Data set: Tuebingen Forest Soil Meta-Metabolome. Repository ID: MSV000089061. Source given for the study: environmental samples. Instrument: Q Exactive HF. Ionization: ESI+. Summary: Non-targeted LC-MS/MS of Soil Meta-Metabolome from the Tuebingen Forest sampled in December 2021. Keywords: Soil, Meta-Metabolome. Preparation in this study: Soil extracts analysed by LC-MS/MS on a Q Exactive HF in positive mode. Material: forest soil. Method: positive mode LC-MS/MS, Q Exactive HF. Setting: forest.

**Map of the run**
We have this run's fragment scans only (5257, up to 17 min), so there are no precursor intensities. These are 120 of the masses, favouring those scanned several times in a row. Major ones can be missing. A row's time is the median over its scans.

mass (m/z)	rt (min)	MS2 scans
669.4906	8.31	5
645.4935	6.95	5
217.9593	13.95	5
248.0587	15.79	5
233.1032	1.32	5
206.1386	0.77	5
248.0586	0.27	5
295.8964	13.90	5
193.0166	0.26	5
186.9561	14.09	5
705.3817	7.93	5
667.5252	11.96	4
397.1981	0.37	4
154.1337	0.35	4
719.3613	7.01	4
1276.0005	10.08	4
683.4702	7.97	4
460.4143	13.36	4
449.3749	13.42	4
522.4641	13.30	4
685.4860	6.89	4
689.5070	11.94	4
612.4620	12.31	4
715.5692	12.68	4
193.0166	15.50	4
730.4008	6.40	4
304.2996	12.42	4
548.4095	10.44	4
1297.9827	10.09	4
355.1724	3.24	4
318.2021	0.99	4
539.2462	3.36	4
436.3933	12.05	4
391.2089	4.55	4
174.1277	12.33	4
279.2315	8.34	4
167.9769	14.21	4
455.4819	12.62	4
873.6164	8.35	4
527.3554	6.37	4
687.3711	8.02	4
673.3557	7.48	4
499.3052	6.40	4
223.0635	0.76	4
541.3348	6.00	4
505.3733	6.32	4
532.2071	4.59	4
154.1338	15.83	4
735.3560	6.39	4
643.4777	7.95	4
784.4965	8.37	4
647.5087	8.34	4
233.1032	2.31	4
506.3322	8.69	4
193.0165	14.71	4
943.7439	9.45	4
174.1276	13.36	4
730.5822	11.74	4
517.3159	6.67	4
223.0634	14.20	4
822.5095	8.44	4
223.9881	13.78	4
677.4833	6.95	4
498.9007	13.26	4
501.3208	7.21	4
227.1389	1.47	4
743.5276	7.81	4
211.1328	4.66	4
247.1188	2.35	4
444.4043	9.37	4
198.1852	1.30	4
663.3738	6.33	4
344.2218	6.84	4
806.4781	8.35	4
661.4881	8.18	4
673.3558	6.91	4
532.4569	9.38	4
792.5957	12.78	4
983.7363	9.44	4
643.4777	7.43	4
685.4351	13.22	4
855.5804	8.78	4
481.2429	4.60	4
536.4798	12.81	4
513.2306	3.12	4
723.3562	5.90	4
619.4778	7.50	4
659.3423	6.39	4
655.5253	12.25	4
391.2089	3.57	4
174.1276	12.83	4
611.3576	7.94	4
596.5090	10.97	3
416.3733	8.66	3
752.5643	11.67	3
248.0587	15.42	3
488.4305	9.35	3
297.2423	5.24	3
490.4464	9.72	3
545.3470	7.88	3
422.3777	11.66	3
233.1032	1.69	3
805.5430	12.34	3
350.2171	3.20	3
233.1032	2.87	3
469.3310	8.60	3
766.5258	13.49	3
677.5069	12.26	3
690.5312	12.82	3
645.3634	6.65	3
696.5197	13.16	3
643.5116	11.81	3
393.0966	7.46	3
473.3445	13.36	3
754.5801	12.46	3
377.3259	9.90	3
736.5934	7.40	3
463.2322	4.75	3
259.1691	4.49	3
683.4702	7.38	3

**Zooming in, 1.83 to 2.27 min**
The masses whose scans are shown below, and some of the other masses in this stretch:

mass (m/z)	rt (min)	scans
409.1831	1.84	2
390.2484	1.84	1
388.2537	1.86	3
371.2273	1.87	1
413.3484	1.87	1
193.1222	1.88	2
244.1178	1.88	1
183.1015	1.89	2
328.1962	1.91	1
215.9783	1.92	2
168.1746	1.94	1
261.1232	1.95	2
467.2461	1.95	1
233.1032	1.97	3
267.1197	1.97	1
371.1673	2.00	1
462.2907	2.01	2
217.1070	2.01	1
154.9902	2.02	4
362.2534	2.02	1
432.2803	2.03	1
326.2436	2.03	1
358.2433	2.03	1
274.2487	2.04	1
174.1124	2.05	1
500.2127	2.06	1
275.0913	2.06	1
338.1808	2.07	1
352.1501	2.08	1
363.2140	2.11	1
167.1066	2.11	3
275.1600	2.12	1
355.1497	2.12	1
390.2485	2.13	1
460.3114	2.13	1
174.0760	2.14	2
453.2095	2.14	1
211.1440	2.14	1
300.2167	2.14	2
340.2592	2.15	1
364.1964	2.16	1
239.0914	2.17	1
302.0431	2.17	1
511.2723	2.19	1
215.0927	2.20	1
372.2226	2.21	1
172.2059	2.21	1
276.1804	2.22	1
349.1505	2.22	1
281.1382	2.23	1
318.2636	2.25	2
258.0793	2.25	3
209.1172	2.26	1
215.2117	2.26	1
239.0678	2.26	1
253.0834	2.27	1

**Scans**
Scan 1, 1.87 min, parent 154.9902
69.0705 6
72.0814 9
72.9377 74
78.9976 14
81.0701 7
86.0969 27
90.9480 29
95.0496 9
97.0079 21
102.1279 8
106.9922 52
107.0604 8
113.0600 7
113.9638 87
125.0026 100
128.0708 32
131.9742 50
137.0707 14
Reads as iron adduct ion (FeC4H7N2O+). Estimated probability 0.90.

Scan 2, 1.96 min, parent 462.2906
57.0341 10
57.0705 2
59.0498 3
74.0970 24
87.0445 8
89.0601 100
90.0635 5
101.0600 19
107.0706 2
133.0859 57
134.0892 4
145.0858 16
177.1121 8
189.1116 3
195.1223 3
Assigned product ions: 177.1121 C8H17O4+, 101.0600 C5H9O2+, 89.0601 C4H9O2+, 87.0445 C4H7O2+, 57.0341 C3H5O+. Composition C19H44NO11+; not identified further. Estimated probability 0.99. Likely class: Glycerolipids.

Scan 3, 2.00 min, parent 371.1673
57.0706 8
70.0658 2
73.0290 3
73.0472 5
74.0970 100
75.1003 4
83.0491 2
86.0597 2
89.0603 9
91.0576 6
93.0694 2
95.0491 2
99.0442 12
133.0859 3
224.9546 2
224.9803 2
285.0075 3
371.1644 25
Ion formula probably C16H28NaO8+. This ion alone may not settle the call. Much of the strong signal is not assigned to this ion.

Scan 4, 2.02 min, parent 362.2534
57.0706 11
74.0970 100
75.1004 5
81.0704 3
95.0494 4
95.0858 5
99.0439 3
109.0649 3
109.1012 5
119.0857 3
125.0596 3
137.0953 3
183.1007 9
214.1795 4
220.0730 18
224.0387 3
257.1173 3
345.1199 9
Fragments: 214.1795 C12H24NO2+, 109.1012 C8H13+, 95.0858 C7H11+, 74.0970 C4H12N+, 57.0706 C4H9+. Ion formula probably C18H36NO6+. Estimated probability 0.60.

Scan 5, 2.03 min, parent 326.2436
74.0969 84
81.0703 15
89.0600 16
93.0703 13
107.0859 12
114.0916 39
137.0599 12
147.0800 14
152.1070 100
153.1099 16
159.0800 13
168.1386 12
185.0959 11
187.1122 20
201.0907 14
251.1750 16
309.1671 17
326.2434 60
Small ions: 152.1070 C9H14NO+, 114.0916 C6H12NO+, 89.0600 C4H9O2+, 81.0703 C6H9+, 74.0969 C4H12N+. Commonly read as 89.0600 (polyethylene glycol unit), though other structures fit. Tentative formulas, best first: C17H32N3O3+, score 0.43. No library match.

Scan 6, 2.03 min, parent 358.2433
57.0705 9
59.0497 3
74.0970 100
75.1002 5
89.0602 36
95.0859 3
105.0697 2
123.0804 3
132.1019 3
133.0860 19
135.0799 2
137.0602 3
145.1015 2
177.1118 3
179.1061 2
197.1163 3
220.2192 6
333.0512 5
Ion formula probably C15H36NO8+. Estimated probability 0.85. Likely class: Organooxygen compounds. This scan alone may not settle the call.

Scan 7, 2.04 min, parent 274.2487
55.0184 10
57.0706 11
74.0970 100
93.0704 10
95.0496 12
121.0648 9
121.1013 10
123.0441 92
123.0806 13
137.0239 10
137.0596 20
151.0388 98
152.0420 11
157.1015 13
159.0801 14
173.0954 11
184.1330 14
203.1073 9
No formula scored well. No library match.

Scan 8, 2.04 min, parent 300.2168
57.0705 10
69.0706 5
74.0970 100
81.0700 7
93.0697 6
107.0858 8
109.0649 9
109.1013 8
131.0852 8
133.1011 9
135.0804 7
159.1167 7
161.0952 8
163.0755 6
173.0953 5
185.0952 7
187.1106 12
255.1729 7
Assigned product ions: 135.0804 C9H11O+, 109.1013 C8H13+, 109.0649 C7H9O+, 107.0858 C8H11+, 81.0700 C6H9+, 57.0705 C4H9+. Composition C16H30NO4+; not identified further. Estimated probability 0.99.

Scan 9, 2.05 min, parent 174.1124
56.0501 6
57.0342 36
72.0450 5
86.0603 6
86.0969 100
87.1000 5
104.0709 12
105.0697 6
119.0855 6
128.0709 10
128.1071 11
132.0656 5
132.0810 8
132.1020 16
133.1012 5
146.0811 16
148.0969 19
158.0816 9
Precursor loses C2H4 to 146.0811, C2H2O to 132.1020, CH2O2 to 128.1071. Peaks explained: 148.0969 C6H14NO3+, 146.0811 C6H12NO3+, 132.1020 C6H14NO2+, 104.0709 C4H10NO2+, 86.0969 C5H12N+, 57.0342 C3H5O+. Tentatively N-acetyl-l-leucine, CC(=O)NC(CC(C)C)C(=O)O or a related isomer (C8H15NO3, [M+H]+). Estimated probability 0.61.

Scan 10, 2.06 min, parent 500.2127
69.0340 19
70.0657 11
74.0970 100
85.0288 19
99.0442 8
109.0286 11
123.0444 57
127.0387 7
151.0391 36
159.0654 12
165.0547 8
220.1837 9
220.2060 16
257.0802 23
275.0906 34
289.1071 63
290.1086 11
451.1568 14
Small ions: 159.0654 C7H11O4+, 123.0444 C7H7O2+, 109.0286 C6H5O2+, 85.0288 C4H5O2+, 69.0340 C4H5O+. No formula scored well. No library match.

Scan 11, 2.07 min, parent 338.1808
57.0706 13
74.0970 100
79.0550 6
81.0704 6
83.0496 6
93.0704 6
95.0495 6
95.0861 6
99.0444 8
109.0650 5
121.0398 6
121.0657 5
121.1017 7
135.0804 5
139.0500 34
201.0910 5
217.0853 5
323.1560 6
Small ions: 139.0500 C6H7N2O2+, 99.0444 C5H7O2+, 95.0861 C7H11+, 95.0495 C6H7O+, 81.0704 C6H9+. No formula scored well. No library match.

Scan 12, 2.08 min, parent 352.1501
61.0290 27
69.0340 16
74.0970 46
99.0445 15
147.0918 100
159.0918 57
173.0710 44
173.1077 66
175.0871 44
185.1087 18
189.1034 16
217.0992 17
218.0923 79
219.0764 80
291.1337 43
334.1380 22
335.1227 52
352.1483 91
Tentative formulas, best first: C16H22N3O6+, score 0.95. The first would be C16H21N3O6 as [M+H]+. Under C16H22N3O6+: assigned product ions: 219.0764 C11H11N2O3+, 147.0918 C9H11N2+. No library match.

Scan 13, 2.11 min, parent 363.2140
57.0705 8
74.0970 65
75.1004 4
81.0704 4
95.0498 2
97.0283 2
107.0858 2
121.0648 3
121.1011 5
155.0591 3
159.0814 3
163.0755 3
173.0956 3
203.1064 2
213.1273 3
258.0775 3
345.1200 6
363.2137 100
Small ions: 81.0704 C6H9+. No formula scored well. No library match.

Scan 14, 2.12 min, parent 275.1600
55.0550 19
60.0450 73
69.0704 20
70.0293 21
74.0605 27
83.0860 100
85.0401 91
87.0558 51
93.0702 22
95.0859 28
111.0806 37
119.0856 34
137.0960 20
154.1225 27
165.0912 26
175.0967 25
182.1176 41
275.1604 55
Ion formula probably C12H23N2O5+. This spectrum alone may not be enough to confirm it. Estimated probability 0.56.

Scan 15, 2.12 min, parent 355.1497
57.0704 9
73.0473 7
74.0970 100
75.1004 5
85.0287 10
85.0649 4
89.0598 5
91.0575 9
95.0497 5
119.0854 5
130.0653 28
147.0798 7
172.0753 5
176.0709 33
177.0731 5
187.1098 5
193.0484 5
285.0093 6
Small ions: 130.0653 C9H8N+, 95.0497 C6H7O+, 89.0598 C4H9O2+, 85.0287 C4H5O2+. Commonly read as 130.0653 (indole methylene), though other structures fit. No formula scored well. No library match.

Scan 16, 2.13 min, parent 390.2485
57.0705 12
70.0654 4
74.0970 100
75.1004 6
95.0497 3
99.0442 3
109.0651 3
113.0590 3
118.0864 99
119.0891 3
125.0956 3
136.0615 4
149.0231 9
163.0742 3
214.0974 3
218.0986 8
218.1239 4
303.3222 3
Ion formula probably C19H36NO7+. This ion alone may not settle the call. Estimated probability 0.85.

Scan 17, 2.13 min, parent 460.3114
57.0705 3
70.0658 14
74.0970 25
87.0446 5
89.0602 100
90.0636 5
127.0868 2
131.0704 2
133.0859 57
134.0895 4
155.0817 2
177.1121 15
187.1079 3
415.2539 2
Fragment formulas: 177.1121 C8H17O4+, 89.0602 C4H9O2+, 87.0446 C4H7O2+. Ion formula probably C20H46NO10+. Estimated probability 0.57.

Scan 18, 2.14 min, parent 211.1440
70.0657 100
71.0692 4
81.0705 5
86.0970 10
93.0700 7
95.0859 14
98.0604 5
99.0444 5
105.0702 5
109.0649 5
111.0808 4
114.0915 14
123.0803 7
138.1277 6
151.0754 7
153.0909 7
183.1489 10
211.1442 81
Precursor loses CO to 183.1489. Fragment formulas: 114.0915 C6H12NO+, 95.0859 C7H11+, 86.0970 C5H12N+, 70.0657 C4H8N+. [M+H]+ of C11H18N2O2; probably Cyclo(proline-leucine), CC(C)CC1NC(=O)C2CCCN2C1=O or a near isomer. Estimated probability 0.77. Likely class: Carboxylic acids and derivatives.

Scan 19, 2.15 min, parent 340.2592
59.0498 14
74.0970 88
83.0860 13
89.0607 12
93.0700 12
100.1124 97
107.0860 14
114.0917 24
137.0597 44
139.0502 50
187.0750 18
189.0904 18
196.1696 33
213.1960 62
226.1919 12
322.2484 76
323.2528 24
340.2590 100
Precursor loses H2O to 322.2484. Fragments: 100.1124 C6H14N+, 74.0970 C4H12N+. Ion formula probably C18H34N3O3+. Estimated probability 0.77.

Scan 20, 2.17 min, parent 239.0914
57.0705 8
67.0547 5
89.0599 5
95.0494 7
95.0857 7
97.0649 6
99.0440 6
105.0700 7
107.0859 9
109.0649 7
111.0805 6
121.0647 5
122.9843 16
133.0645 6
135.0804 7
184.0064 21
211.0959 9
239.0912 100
Precursor loses CO to 211.0959. Assigned product ions: 211.0959 C11H15O4+, 107.0859 C8H11+. Ion formula probably C12H15O5+. Estimated probability 0.84.

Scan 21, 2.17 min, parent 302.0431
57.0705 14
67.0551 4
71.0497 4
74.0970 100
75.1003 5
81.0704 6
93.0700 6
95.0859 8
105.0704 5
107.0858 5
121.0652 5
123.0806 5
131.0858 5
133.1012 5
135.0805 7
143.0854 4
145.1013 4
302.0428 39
Small ions: 135.0805 C9H11O+, 95.0859 C7H11+, 93.0700 C7H9+, 81.0704 C6H9+, 74.0970 C4H12N+. Tentative formulas, best first: C13H17ClNOS2+, score 0.11. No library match.

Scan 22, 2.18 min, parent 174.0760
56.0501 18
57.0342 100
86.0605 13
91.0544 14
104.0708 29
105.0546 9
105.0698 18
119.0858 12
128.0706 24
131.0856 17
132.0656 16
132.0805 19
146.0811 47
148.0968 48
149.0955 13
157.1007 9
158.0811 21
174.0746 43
Assigned product ions: 146.0811 C6H12NO3+, 132.0656 C5H10NO3+, 128.0706 C6H10NO2+, 104.0708 C4H10NO2+, 57.0342 C3H5O+, 56.0501 C3H6N+. Composition C7H12NO4+; not identified further. Estimated probability 0.98.

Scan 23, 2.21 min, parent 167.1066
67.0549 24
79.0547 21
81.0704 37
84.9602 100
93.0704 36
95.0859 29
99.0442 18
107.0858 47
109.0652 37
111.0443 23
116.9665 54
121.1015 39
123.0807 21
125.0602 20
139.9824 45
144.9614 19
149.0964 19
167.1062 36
Precursor loses H2O to 149.0964, C3H6 to 125.0602, C4H8 to 111.0443, C2H4O2 to 107.0858. Fragments: 109.0652 C7H9O+, 107.0858 C8H11+, 93.0704 C7H9+, 81.0704 C6H9+. Likely formula C10H14O2 ([M+H]+, ion C10H15O2+). Estimated probability 0.95.

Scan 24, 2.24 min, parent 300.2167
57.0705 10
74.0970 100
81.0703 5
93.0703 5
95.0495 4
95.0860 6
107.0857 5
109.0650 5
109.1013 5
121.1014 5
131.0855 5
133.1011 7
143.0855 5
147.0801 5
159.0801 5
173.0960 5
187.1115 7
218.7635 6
Peaks explained: 187.1115 C13H15O+, 95.0860 C7H11+, 57.0705 C4H9+. Composition C16H30NO4+; not identified further. Estimated probability 0.99.

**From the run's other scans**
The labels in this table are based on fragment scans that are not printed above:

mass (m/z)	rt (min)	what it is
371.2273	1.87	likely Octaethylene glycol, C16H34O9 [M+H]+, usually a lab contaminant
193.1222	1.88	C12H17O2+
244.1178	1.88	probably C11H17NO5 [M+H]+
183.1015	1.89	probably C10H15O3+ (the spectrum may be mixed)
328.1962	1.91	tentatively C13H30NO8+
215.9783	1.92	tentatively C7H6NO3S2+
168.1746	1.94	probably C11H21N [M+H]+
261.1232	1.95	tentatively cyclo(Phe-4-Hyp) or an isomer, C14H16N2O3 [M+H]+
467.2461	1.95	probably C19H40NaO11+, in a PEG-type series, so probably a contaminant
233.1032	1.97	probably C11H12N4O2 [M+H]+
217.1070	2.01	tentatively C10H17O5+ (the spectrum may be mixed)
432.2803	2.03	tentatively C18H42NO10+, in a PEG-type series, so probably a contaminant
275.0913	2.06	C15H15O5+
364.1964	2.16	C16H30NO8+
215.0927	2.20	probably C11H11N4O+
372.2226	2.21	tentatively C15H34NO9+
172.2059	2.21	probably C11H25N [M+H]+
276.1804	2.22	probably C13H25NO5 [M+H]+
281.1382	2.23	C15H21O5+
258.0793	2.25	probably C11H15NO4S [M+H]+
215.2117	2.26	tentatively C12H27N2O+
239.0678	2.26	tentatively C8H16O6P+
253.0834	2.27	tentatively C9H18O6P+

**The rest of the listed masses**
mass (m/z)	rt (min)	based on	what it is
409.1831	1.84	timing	probably [M+K]+ of the molecule that gives 371.2273 (likely Octaethylene glycol), usually a lab contaminant
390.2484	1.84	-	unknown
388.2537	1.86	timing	probably [M+NH4]+ of the molecule that gives 371.2273 (likely Octaethylene glycol), usually a lab contaminant
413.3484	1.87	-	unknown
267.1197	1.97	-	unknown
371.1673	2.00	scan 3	tentatively C16H28NaO8+ (the spectrum may be mixed)
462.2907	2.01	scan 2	C19H44NO11+
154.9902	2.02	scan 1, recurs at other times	probably an iron adduct ion (perhaps background, or a peak's tail)
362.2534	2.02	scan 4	tentatively C18H36NO6+
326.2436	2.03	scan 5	unknown
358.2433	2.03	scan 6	tentatively C15H36NO8+
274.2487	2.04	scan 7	unknown
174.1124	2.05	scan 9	tentatively N-acetyl-l-leucine or an isomer, C8H15NO3 [M+H]+
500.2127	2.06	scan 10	unknown
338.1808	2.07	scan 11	unknown
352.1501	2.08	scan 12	unknown
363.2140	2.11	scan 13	unknown
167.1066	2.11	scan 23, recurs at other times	probably C10H14O2 [M+H]+ (perhaps background, or a peak's tail)
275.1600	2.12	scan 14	tentatively C12H23N2O5+
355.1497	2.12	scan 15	unknown
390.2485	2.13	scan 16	tentatively C19H36NO7+
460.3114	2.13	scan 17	tentatively C20H46NO10+
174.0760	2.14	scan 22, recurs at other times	C7H12NO4+ (perhaps background, or a peak's tail)
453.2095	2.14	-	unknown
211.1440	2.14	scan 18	likely Cyclo(proline-leucine) or an isomer, C11H18N2O2 [M+H]+
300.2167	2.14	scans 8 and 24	C16H30NO4+
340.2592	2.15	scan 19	tentatively C18H34N3O3+
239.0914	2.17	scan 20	tentatively C12H15O5+
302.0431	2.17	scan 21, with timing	probably [M+2Na-H]+ of the molecule that gives 258.0793 (C11H15NO4S)
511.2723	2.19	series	likely a PEG-type polymer or detergent, one of a series with steps of C2H4O
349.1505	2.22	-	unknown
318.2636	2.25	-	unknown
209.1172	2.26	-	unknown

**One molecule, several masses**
- At 1.87 min, 3 masses probably come from one molecule, likely Octaethylene glycol (C16H34O9), usually a lab contaminant: 371.2273 [M+H]+, 388.2537 [M+NH4]+ and 409.1831 [M+K]+.
- At 2.25 min, 2 masses probably come from one molecule, C11H15NO4S: 258.0793 [M+H]+ and 302.0431 [M+2Na-H]+.